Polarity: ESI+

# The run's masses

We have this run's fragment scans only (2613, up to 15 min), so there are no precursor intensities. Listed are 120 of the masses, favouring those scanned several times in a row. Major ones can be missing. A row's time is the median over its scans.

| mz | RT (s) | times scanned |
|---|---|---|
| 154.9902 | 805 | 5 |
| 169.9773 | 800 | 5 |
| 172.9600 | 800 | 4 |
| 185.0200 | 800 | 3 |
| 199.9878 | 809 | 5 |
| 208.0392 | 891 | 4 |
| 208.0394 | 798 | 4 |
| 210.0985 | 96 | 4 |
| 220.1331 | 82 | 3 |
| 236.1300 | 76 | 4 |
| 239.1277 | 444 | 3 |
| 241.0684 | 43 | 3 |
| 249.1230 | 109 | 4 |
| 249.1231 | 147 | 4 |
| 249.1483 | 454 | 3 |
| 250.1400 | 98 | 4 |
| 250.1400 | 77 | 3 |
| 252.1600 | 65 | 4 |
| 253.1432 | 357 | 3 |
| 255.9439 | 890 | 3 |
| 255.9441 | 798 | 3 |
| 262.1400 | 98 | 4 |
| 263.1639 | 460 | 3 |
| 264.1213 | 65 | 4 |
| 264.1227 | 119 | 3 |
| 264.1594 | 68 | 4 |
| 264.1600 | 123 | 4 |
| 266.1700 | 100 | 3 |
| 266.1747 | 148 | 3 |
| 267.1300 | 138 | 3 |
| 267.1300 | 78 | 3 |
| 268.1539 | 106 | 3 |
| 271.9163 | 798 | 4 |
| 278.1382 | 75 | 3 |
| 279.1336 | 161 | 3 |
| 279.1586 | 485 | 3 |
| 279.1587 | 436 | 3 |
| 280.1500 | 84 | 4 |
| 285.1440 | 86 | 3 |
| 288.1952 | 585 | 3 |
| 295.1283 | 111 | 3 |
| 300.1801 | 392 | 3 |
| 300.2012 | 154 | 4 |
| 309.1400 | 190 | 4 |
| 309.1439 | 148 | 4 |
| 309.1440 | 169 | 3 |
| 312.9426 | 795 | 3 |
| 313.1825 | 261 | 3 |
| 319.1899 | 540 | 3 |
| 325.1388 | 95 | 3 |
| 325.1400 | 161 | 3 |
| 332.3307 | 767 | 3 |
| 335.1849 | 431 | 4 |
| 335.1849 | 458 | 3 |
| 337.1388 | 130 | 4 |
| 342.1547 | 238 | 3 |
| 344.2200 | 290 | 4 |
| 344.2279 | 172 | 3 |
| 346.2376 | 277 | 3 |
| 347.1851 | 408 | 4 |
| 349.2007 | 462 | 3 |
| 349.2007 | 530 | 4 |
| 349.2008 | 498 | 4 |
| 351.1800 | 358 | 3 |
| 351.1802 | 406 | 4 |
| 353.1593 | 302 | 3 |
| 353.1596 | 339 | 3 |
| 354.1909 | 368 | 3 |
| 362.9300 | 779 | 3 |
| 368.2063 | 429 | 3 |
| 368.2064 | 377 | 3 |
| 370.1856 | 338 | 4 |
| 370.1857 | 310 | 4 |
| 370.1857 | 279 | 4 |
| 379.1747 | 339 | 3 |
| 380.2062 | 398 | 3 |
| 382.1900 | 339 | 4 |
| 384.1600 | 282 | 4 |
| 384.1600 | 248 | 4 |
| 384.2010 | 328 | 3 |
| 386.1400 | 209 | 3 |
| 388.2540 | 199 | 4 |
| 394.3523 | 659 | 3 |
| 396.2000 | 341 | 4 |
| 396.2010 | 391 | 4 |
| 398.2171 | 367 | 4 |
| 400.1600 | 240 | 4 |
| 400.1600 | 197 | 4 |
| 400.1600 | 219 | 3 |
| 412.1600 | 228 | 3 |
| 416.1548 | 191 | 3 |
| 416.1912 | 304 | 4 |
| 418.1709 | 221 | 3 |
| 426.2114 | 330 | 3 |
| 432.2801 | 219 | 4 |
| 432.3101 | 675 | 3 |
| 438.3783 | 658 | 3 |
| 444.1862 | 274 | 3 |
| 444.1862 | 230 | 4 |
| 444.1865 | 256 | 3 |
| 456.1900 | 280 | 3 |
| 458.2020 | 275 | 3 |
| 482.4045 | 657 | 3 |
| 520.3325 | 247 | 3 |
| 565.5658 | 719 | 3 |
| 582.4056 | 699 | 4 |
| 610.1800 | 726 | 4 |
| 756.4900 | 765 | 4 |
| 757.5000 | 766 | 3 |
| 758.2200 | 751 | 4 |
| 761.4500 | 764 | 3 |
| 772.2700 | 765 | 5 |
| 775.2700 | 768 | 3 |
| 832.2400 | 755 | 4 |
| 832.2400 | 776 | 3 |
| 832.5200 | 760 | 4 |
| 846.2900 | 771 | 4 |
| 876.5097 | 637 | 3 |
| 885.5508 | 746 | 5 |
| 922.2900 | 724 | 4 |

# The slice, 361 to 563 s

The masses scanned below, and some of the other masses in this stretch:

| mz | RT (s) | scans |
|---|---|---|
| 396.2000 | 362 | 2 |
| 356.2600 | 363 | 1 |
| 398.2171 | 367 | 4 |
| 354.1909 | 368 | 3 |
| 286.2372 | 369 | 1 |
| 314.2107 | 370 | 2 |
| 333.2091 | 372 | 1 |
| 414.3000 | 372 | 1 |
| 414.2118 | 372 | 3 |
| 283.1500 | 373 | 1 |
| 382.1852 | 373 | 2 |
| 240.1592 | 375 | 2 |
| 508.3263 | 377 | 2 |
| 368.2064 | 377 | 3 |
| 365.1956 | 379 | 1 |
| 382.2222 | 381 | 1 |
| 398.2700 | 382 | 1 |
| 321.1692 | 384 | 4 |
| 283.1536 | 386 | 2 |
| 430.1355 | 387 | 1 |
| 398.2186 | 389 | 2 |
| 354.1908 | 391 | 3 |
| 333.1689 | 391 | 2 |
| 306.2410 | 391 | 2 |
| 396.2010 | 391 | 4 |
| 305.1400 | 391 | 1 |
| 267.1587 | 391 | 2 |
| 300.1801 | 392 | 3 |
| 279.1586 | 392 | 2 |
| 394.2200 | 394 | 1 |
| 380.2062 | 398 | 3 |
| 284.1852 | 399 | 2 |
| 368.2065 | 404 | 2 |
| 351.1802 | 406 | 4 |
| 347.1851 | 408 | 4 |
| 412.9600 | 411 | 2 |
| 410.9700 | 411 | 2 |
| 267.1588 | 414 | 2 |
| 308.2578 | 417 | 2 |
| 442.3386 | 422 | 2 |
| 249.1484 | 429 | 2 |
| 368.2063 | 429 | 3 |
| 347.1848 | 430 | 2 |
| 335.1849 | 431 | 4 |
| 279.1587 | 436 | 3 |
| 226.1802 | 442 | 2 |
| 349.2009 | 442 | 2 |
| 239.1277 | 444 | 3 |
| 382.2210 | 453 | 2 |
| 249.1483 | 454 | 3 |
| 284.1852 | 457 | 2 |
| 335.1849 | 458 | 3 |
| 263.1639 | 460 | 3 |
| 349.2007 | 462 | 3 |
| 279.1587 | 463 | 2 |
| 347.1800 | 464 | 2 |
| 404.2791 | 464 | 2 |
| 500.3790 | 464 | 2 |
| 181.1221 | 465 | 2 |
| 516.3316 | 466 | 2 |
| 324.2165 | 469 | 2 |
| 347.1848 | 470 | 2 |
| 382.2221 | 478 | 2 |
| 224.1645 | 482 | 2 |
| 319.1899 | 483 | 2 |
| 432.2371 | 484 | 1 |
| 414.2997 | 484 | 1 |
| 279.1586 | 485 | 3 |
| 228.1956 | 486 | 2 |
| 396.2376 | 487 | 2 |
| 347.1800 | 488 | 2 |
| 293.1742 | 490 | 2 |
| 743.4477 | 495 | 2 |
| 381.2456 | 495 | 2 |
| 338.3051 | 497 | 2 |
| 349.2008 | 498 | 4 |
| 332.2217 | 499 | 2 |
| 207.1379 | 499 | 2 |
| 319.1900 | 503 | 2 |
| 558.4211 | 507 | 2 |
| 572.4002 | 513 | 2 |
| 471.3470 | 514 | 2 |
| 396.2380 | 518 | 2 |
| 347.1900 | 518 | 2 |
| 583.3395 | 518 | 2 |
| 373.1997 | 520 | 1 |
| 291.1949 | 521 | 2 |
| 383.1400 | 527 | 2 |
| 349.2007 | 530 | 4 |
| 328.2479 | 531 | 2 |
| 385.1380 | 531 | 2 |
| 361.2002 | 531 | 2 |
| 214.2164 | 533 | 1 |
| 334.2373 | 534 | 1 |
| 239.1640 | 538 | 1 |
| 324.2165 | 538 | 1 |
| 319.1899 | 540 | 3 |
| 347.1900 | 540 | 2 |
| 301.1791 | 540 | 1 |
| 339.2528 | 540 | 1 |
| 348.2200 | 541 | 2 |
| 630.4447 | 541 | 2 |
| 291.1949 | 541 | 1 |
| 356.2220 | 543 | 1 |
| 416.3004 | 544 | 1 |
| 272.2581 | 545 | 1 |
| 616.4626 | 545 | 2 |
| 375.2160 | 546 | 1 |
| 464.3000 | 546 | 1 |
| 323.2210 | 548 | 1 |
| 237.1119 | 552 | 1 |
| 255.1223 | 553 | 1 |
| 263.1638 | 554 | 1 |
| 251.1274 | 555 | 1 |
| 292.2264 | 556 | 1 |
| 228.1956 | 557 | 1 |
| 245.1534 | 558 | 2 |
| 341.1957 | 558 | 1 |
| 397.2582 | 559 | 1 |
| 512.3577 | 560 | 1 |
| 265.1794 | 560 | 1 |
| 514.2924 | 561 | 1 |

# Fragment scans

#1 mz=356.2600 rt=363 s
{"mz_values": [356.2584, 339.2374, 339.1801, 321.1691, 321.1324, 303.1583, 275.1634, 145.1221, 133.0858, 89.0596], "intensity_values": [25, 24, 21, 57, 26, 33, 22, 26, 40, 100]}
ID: Small ions: 145.1221 C8H17O2+, 89.0596 C4H9O2+. No formula scored well. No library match.

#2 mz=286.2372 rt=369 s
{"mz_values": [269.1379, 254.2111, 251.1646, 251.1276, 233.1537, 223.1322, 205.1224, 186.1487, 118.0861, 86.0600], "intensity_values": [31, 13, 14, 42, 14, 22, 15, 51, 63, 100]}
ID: Mass differences fit CH4O to 254.2111. Fragment formulas: 118.0861 C5H12NO2+, 86.0600 C4H8NO+. C16H32NO3+; most likely C16H31NO3 as [M+H]+. No structure assigned.

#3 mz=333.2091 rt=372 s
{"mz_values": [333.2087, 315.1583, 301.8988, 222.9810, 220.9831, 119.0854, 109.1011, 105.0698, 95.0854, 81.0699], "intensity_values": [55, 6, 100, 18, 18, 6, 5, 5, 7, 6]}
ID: Small ions: 119.0854 C9H11+, 105.0698 C8H9+, 95.0854 C7H11+, 81.0699 C6H9+. No formula scored well. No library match.

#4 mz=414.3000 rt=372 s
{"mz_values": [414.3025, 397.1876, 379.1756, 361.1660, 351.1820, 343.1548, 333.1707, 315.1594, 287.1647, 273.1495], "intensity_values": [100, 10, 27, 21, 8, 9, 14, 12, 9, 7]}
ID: No formula scored well. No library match.

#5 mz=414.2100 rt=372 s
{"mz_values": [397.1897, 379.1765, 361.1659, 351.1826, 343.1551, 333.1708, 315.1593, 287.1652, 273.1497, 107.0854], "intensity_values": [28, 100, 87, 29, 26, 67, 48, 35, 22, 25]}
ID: Best ion formula, uncertain: C20H32NO8+. A better scan would help confirm this.

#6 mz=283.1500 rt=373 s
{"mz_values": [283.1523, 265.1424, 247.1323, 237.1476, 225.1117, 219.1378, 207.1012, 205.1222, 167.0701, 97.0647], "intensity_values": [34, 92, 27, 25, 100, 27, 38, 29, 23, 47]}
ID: Best ion formula, uncertain: C11H19N6O3+. Another ion of the same compound would help confirm this.

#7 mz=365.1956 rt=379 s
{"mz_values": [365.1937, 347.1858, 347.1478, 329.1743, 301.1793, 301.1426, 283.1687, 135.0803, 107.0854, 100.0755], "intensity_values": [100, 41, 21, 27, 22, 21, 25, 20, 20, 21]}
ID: Mass differences fit H2O to 347.1858, 2 H2O to 329.1743, CH2O2 + H2O to 301.1793. Fragments: 347.1858 C20H27O5+, 329.1743 C20H25O4+. C20H29O6+; most likely C20H28O6 as [M+H]+. No structure assigned.

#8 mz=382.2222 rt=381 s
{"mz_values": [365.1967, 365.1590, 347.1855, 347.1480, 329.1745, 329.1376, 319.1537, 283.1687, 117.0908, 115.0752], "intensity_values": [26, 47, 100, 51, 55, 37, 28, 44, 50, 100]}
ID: Elutes with scan 7, and the two masses fit one molecule, C20H28O6, as [M+H]+ there and [M+NH4]+ here. So this ion is probably C20H32NO6+.

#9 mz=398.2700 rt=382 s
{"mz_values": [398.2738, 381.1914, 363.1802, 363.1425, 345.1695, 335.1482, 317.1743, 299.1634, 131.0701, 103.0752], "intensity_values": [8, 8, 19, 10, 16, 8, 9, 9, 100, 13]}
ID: Small ions: 131.0701 C6H11O3+, 103.0752 C5H11O2+. No formula scored well. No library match.

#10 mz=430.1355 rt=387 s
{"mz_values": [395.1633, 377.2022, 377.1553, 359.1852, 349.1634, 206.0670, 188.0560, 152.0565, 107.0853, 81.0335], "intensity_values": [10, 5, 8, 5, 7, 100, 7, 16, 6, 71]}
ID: Small ions: 107.0853 C8H11+, 81.0335 C5H5O+. Formula candidates: C19H28NO6S2+ 0.23. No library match.

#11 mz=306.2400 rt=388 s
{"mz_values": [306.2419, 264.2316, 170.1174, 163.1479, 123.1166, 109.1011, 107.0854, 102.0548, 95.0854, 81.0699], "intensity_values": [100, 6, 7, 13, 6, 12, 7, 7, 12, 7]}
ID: Fragment formulas: 163.1479 C12H19+, 109.1011 C8H13+, 95.0854 C7H11+. Best ion formula, uncertain: C19H32NO2+.

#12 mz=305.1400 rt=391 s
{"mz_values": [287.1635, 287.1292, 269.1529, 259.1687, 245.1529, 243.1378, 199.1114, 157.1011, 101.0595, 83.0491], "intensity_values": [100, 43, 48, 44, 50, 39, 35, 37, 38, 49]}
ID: Mass differences fit H2O to 287.1292. Small ions: 157.1011 C12H13+, 101.0595 C5H9O2+, 83.0491 C5H7O+. No formula scored well. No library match.

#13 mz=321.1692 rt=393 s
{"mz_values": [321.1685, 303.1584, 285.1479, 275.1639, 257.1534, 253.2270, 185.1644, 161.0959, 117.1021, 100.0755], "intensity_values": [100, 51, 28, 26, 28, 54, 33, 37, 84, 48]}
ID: Mass differences fit H2O to 303.1584, 2 H2O to 285.1479, CH2O2 to 275.1639, CH2O2 + H2O to 257.1534. Small ions: 117.1021 C5H13N2O+, 100.0755 C5H10NO+. No formula scored well. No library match.

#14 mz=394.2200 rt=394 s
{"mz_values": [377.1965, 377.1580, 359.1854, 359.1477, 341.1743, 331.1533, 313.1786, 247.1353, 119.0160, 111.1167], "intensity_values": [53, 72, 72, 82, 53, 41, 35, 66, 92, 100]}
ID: Small ions: 111.1167 C8H15+. No formula scored well. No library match.

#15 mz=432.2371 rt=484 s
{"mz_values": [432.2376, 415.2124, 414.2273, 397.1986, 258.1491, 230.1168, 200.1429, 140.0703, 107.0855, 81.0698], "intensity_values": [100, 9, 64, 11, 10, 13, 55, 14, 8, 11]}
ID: Fragments: 414.2273 C24H32NO5+, 258.1491 C16H20NO2+, 230.1168 C14H16NO2+, 200.1429 C14H18N+, 140.0703 C7H10NO2+, 81.0698 C6H9+. The ion is C24H34NO6+.

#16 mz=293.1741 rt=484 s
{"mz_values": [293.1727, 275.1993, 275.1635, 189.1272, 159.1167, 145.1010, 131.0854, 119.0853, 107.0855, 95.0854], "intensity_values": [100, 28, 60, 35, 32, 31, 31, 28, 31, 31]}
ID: Fragment formulas: 275.1635 C17H23O3+, 189.1272 C13H17O+, 159.1167 C12H15+, 131.0854 C10H11+, 107.0855 C8H11+, 95.0854 C7H11+. The ion is C17H25O4+.

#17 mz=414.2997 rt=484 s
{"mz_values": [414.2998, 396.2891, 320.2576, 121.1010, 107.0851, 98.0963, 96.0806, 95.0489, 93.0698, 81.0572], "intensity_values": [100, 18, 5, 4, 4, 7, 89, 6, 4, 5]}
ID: Fragment formulas: 396.2891 C26H38NO2+, 98.0963 C6H12N+, 96.0806 C6H10N+. The ion is C26H40NO3+.

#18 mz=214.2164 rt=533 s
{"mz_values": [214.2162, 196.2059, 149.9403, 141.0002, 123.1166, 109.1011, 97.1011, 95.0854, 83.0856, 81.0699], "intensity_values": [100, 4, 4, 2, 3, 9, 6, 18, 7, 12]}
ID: Assigned product ions: 196.2059 C13H26N+, 109.1011 C8H13+, 97.1011 C7H13+, 95.0854 C7H11+, 83.0856 C6H11+, 81.0699 C6H9+. C13H28NO+; most likely C13H27NO as [M+H]+. No structure assigned.
Possible structures for C13H27NO [M+H]+ (probability):
2-aminotridec-4-en-1-ol, CCCCCCCCC=CCC(N)CO: 23%
13-aminotridecan-2-one, CC(=O)CCCCCCCCCCCN: 13%
11-(oxiran-2-yl)undecan-1-amine, NCCCCCCCCCCCC1CO1: 8%
none of these: 56%

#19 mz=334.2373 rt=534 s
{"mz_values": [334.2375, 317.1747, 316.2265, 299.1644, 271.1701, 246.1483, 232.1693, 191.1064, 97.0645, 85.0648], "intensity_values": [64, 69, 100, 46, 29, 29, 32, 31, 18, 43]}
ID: Fragment formulas: 316.2265 C20H30NO2+, 85.0648 C5H9O+. The ion is C20H32NO3+.

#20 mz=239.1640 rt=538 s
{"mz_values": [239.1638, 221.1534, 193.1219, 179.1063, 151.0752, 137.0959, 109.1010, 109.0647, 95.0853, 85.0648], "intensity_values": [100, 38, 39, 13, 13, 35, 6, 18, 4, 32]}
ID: Peaks explained: 221.1534 C14H21O2+, 193.1219 C12H17O2+. C14H23O3+; most likely C14H22O3 as [M+H]+. No structure assigned.

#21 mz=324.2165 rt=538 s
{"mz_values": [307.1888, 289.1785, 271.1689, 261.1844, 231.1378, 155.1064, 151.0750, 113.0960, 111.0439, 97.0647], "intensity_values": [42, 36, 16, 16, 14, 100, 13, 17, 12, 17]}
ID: Fragments: 289.1785 C18H25O3+, 155.1064 C9H15O2+, 113.0960 C7H13O+, 97.0647 C6H9O+. C18H30NO4+; most likely C18H26O4 as [M+NH4]+. No structure assigned.

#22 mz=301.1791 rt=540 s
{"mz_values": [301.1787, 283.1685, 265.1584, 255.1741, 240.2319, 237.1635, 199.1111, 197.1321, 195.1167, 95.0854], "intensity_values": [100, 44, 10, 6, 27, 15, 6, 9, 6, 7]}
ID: Fragment formulas: 283.1685 C19H23O2+, 237.1635 C18H21+. The ion is C19H25O3+.

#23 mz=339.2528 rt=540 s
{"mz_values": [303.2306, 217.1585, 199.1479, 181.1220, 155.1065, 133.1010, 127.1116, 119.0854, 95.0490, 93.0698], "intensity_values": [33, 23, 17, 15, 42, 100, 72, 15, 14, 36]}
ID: Assigned ions: 303.2306 C20H31O2+, 155.1065 C9H15O2+, 127.1116 C8H15O+, 93.0698 C7H9+. The ion is C20H35O4+.

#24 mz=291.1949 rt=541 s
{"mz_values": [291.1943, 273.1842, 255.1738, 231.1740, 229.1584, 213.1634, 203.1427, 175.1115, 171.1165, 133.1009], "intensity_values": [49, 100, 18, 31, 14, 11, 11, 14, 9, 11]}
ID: Fragments: 273.1842 C18H25O2+, 255.1738 C18H23O+, 231.1740 C16H23O+, 175.1115 C12H15O+. Level 3: related to the [M+H]+ ion of parthenolide, C=C1C(=O)OC2C1CCC(C)=CCCC1(C)OC21, with +C3H6 (+42.0470 Da). 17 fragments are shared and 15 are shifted. Formula C18H26O3, [M+H]+. The link is tentative.

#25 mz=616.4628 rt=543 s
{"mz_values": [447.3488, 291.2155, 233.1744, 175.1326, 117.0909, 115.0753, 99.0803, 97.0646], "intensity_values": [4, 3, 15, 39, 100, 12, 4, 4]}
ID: Fragments: 233.1744 C12H25O4+, 175.1326 C9H19O3+, 117.0909 C6H13O2+, 115.0753 C6H11O2+. PPG (10), CC(O)COC(C)COC(C)COC(C)COC(C)COC(C)COC(C)COC(C)COC(C)COC(C)CO or a close isomer (C30H62O11, [M+NH4]+). Likely class: Organooxygen compounds.
Possible structures for C30H62O11 [M+NH4]+ (probability):
PPG (10), CC(O)COC(C)COC(C)COC(C)COC(C)COC(C)COC(C)COC(C)COC(C)COC(C)CO: 48%
CC(O)COC(C)COC(C)COC(C)COC(C)COCC(C)OCC(C)OCC(C)OCC(C)OCC(C)O: 10%
none of these: 42%

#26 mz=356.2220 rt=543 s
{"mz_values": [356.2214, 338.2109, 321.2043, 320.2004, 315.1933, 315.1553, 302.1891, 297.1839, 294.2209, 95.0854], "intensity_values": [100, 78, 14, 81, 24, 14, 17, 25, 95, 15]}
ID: The ion is C22H30NO3+.

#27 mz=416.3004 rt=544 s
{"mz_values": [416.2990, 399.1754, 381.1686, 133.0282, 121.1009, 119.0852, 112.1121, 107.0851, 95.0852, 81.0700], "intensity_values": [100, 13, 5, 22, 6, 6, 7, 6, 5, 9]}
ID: Peaks explained: 133.0282 C8H5O2+, 81.0700 C6H9+. lyso-DGTS or lyso-DGTA betaine lipid; LDGTS 12:1; C22H41NO6; [M+H]+.

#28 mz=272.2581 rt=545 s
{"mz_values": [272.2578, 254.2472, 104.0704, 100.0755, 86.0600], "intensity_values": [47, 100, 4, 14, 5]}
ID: Assigned ions: 254.2472 C16H32NO+, 100.0755 C5H10NO+, 86.0600 C4H8NO+. C16H34NO2+; most likely C16H33NO2 as [M+H]+. No structure assigned.
Possible structures for C16H33NO2 [M+H]+ (probability):
CCCCCCCCCCCCN1CCOC(O)C1 (in silico): 11%
none of these: 89%

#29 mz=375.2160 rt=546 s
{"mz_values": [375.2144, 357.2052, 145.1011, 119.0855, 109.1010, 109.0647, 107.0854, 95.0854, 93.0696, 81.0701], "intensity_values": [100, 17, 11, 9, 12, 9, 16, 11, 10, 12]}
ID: Assigned ions: 357.2052 C22H29O4+, 107.0854 C8H11+. The ion is C22H31O5+.

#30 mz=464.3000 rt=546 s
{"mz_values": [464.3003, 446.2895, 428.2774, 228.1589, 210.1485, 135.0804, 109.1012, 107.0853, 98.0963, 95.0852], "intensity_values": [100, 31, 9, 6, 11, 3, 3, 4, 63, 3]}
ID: Fragments: 446.2895 C26H40NO5+, 98.0963 C6H12N+. The ion is C26H42NO6+.

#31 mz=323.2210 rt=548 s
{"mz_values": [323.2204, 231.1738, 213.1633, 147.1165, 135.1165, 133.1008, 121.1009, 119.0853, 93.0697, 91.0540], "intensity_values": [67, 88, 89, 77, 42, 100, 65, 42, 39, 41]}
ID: Fragment formulas: 231.1738 C16H23O+, 213.1633 C16H21+, 147.1165 C11H15+. The ion is C19H31O4+.

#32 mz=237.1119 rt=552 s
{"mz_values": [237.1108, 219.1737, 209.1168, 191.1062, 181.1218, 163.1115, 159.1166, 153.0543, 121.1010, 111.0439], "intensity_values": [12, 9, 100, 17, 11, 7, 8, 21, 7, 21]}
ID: Peaks explained: 209.1168 C12H17O3+, 191.1062 C12H15O2+, 153.0543 C8H9O3+, 111.0439 C6H7O2+. The ion is C13H17O4+.

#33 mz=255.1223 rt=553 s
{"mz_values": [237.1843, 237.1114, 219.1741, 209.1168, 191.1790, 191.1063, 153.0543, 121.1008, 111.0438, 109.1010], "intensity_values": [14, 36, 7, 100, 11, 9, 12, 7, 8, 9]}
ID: Fragments: 237.1114 C13H17O4+, 209.1168 C12H17O3+, 153.0543 C8H9O3+. The ion is C13H19O5+.

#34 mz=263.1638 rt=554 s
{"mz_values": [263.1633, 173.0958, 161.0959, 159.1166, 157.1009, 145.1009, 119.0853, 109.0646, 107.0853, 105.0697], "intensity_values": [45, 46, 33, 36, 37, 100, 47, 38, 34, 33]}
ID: Peaks explained: 173.0958 C12H13O+, 159.1166 C12H15+, 157.1009 C12H13+, 119.0853 C9H11+, 109.0646 C7H9O+, 107.0853 C8H11+. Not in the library, but it fragments like Damsin (C=C1C(=O)OC2C1CCC(C)C1CCC(=O)C12C) offset by +14.0157 = +CH2. 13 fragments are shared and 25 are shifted. So [M+H]+ of C16H22O3. Reads as one more CH2 (methylated form or homolog). The formula is firmer than the structure.

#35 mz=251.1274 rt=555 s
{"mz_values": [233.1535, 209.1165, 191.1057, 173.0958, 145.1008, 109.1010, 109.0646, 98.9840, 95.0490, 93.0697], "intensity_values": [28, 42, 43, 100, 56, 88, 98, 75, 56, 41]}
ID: Assigned product ions: 209.1165 C12H17O3+, 191.1057 C12H15O2+, 173.0958 C12H13O+, 109.1010 C8H13+, 109.0646 C7H9O+, 95.0490 C6H7O+. The ion is C14H19O4+.

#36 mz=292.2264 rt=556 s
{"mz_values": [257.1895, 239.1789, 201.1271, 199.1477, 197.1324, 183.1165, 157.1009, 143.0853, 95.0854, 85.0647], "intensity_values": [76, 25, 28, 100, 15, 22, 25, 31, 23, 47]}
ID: Fragments: 257.1895 C18H25O+, 199.1477 C15H19+. C18H30NO2+; most likely C18H26O2 as [M+NH4]+. No structure assigned.

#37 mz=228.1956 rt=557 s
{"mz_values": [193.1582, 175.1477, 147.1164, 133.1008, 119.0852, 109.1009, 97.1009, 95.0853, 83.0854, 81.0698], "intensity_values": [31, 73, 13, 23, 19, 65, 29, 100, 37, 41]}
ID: Assigned ions: 175.1477 C13H19+, 109.1009 C8H13+, 95.0853 C7H11+. The ion is C13H26NO2+.

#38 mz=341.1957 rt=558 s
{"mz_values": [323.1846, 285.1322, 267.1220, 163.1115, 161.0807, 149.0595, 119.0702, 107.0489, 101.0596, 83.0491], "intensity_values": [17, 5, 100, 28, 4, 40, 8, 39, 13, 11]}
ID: Peaks explained: 267.1220 C14H19O5+, 149.0595 C9H9O2+. The ion is C18H29O6+.

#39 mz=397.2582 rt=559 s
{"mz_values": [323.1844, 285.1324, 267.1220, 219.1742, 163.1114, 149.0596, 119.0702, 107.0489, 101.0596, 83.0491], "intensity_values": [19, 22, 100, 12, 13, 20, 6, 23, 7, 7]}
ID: Fragments: 285.1324 C14H21O6+, 267.1220 C14H19O5+, 107.0489 C7H7O+. C22H37O6+; most likely C22H36O6 as [M+H]+. No structure assigned.
Possible structures for C22H36O6 [M+H]+ (probability):
CC(C)(C)c1cc(CCC(=O)OCC(CO)(CO)CO)cc(C(C)(C)C)c1O: 44%
none of these: 56%

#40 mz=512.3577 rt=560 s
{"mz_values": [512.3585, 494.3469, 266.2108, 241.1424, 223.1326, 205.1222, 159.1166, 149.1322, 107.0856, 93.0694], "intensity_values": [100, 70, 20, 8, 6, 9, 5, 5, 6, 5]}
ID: Peaks explained: 494.3469 C28H48NO6+, 266.2108 C16H28NO2+, 205.1222 C13H17O2+. C28H50NO7+; most likely C28H49NO7 as [M+H]+. No structure assigned.

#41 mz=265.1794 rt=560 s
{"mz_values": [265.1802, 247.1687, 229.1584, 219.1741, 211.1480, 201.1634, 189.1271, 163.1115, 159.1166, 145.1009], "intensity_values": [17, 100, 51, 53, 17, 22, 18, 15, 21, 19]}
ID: Fragments: 247.1687 C16H23O2+, 229.1584 C16H21O+, 219.1741 C15H23O+, 201.1634 C15H21+, 189.1271 C13H17O+, 159.1166 C12H15+. C16H25O3+; most likely C16H24O3 as [M+H]+. No structure assigned.

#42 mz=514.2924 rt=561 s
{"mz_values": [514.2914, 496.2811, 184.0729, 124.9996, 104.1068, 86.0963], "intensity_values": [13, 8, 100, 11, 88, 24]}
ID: Assigned ions: 184.0729 C5H15NO4P+, 104.1068 C5H14NO+. [M+H]+ of LPC 18:5, C26H44NO7P (rule-based lipid annotation).

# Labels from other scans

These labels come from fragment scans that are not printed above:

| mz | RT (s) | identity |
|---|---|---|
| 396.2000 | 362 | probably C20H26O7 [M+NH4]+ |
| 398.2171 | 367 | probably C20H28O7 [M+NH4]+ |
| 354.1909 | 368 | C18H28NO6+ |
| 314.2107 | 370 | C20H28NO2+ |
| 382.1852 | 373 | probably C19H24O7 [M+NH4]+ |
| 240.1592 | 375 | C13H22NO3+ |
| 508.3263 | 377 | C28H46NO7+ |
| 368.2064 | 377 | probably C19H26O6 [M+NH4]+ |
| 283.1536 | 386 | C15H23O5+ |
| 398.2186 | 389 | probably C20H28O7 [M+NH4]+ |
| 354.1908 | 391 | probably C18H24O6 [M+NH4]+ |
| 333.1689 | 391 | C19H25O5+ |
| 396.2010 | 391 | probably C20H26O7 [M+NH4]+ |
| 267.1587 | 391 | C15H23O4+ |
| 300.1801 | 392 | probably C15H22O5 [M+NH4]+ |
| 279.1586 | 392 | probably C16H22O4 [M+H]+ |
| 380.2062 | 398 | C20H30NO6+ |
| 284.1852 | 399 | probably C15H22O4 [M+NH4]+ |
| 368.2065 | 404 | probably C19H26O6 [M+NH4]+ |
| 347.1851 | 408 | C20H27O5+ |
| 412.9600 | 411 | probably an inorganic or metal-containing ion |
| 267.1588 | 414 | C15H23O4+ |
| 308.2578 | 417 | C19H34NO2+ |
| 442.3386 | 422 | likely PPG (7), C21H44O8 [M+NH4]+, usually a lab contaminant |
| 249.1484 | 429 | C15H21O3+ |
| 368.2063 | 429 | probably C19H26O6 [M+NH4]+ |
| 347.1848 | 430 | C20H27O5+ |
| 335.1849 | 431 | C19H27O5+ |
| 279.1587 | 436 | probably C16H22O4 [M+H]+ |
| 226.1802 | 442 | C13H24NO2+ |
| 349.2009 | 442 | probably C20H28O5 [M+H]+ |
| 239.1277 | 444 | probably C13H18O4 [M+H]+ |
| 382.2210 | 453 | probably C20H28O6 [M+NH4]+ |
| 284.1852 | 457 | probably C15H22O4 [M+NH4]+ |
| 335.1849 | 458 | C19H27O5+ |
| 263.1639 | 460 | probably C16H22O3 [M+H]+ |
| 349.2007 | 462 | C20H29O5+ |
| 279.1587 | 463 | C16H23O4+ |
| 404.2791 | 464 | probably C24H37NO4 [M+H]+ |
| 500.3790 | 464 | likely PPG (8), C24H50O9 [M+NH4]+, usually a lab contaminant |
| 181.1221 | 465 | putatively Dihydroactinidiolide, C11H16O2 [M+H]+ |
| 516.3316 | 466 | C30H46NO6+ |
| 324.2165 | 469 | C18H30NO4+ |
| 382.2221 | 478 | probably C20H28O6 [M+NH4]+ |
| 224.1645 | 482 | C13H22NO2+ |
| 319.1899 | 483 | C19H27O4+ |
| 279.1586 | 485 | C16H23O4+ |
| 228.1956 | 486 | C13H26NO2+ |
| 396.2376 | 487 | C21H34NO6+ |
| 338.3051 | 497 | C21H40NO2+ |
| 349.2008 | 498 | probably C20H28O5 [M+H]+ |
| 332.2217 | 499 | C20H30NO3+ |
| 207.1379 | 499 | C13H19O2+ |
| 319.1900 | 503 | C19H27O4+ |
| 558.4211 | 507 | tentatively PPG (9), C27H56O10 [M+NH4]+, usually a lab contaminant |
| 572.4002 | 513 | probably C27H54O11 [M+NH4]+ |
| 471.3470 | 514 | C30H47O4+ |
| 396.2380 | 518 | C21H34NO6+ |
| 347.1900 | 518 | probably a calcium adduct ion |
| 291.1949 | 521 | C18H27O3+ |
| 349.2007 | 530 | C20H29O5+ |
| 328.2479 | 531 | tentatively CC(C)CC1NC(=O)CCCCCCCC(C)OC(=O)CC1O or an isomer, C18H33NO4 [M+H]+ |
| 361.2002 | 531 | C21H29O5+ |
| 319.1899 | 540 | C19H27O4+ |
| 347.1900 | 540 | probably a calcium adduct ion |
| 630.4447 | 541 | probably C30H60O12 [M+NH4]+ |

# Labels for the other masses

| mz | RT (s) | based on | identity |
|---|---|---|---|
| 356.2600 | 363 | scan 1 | unknown |
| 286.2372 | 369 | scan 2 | probably C16H31NO3 [M+H]+ |
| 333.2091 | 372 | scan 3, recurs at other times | unknown (perhaps background, or a peak's tail) |
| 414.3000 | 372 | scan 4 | unknown |
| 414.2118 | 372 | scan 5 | tentatively C20H32NO8+ |
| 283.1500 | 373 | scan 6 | tentatively C11H19N6O3+ |
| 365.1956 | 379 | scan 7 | probably C20H28O6 [M+H]+ |
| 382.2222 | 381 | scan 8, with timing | probably [M+NH4]+ of the molecule that gives 365.1956 (C20H28O6) |
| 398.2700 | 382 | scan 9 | unknown |
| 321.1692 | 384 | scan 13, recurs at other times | unknown (perhaps background, or a peak's tail) |
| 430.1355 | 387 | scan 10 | unknown |
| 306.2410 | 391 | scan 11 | tentatively C19H32NO2+ |
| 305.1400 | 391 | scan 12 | unknown |
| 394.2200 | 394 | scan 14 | unknown |
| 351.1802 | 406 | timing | probably [M+H]+ of the molecule that gives 368.2065 (C19H26O6) |
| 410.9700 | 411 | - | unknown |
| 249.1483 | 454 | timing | probably [M+H-H2O]+ of the molecule that gives 284.1852 (C15H22O4) |
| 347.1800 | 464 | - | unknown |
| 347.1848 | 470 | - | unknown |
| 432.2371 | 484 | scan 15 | C24H34NO6+ |
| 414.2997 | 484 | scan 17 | C26H40NO3+ |
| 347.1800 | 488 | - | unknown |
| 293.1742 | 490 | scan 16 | C17H25O4+ |
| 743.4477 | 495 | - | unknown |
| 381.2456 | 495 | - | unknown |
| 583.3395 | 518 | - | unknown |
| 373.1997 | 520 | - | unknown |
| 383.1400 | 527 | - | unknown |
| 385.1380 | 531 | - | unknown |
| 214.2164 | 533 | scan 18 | probably C13H27NO [M+H]+ |
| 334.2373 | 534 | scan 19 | C20H32NO3+ |
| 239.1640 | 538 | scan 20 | probably C14H22O3 [M+H]+ |
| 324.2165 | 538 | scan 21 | probably C18H26O4 [M+NH4]+ |
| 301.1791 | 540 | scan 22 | C19H25O3+ |
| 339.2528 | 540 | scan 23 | C20H35O4+ |
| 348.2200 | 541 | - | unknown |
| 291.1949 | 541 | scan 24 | probably C18H26O3 [M+H]+ |
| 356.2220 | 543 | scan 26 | C22H30NO3+ |
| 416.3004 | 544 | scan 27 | LDGTS 12:1, C22H41NO6 [M+H]+ |
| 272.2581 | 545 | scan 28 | probably C16H33NO2 [M+H]+ |
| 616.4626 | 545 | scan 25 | PPG (10) or an isomer, C30H62O11 [M+NH4]+, usually a lab contaminant |
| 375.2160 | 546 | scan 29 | C22H31O5+ |
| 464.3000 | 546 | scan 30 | C26H42NO6+ |
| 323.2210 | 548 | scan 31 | C19H31O4+ |
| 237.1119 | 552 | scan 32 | C13H17O4+ |
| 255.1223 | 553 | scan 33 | C13H19O5+ |
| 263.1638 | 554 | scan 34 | probably C16H22O3 [M+H]+ |
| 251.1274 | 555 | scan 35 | C14H19O4+ |
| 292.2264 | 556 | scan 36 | probably C18H26O2 [M+NH4]+ |
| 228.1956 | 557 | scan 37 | C13H26NO2+ |
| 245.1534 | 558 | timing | probably [M+H-H2O]+ of the molecule that gives 263.1638 (C16H22O3) |
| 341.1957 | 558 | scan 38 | C18H29O6+ |
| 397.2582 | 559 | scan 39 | probably C22H36O6 [M+H]+ |
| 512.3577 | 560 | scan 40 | probably C28H49NO7 [M+H]+ |
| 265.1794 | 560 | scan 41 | probably C16H24O3 [M+H]+ |
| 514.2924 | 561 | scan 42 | LPC 18:5, C26H44NO7P [M+H]+ |

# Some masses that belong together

- At 379 s, 2 masses probably come from one molecule, C20H28O6: 365.1956 [M+H]+ and 382.2222 [M+NH4]+.
- At 404 s, 2 masses probably come from one molecule, C19H26O6: 368.2065 [M+NH4]+ and 351.1802 [M+H]+.
- At 457 s, 2 masses probably come from one molecule, C15H22O4: 284.1852 [M+NH4]+ and 249.1483 [M+H-H2O]+.
- At 554 s, 2 masses probably come from one molecule, C16H22O3: 263.1638 [M+H]+ and 245.1534 [M+H-H2O]+.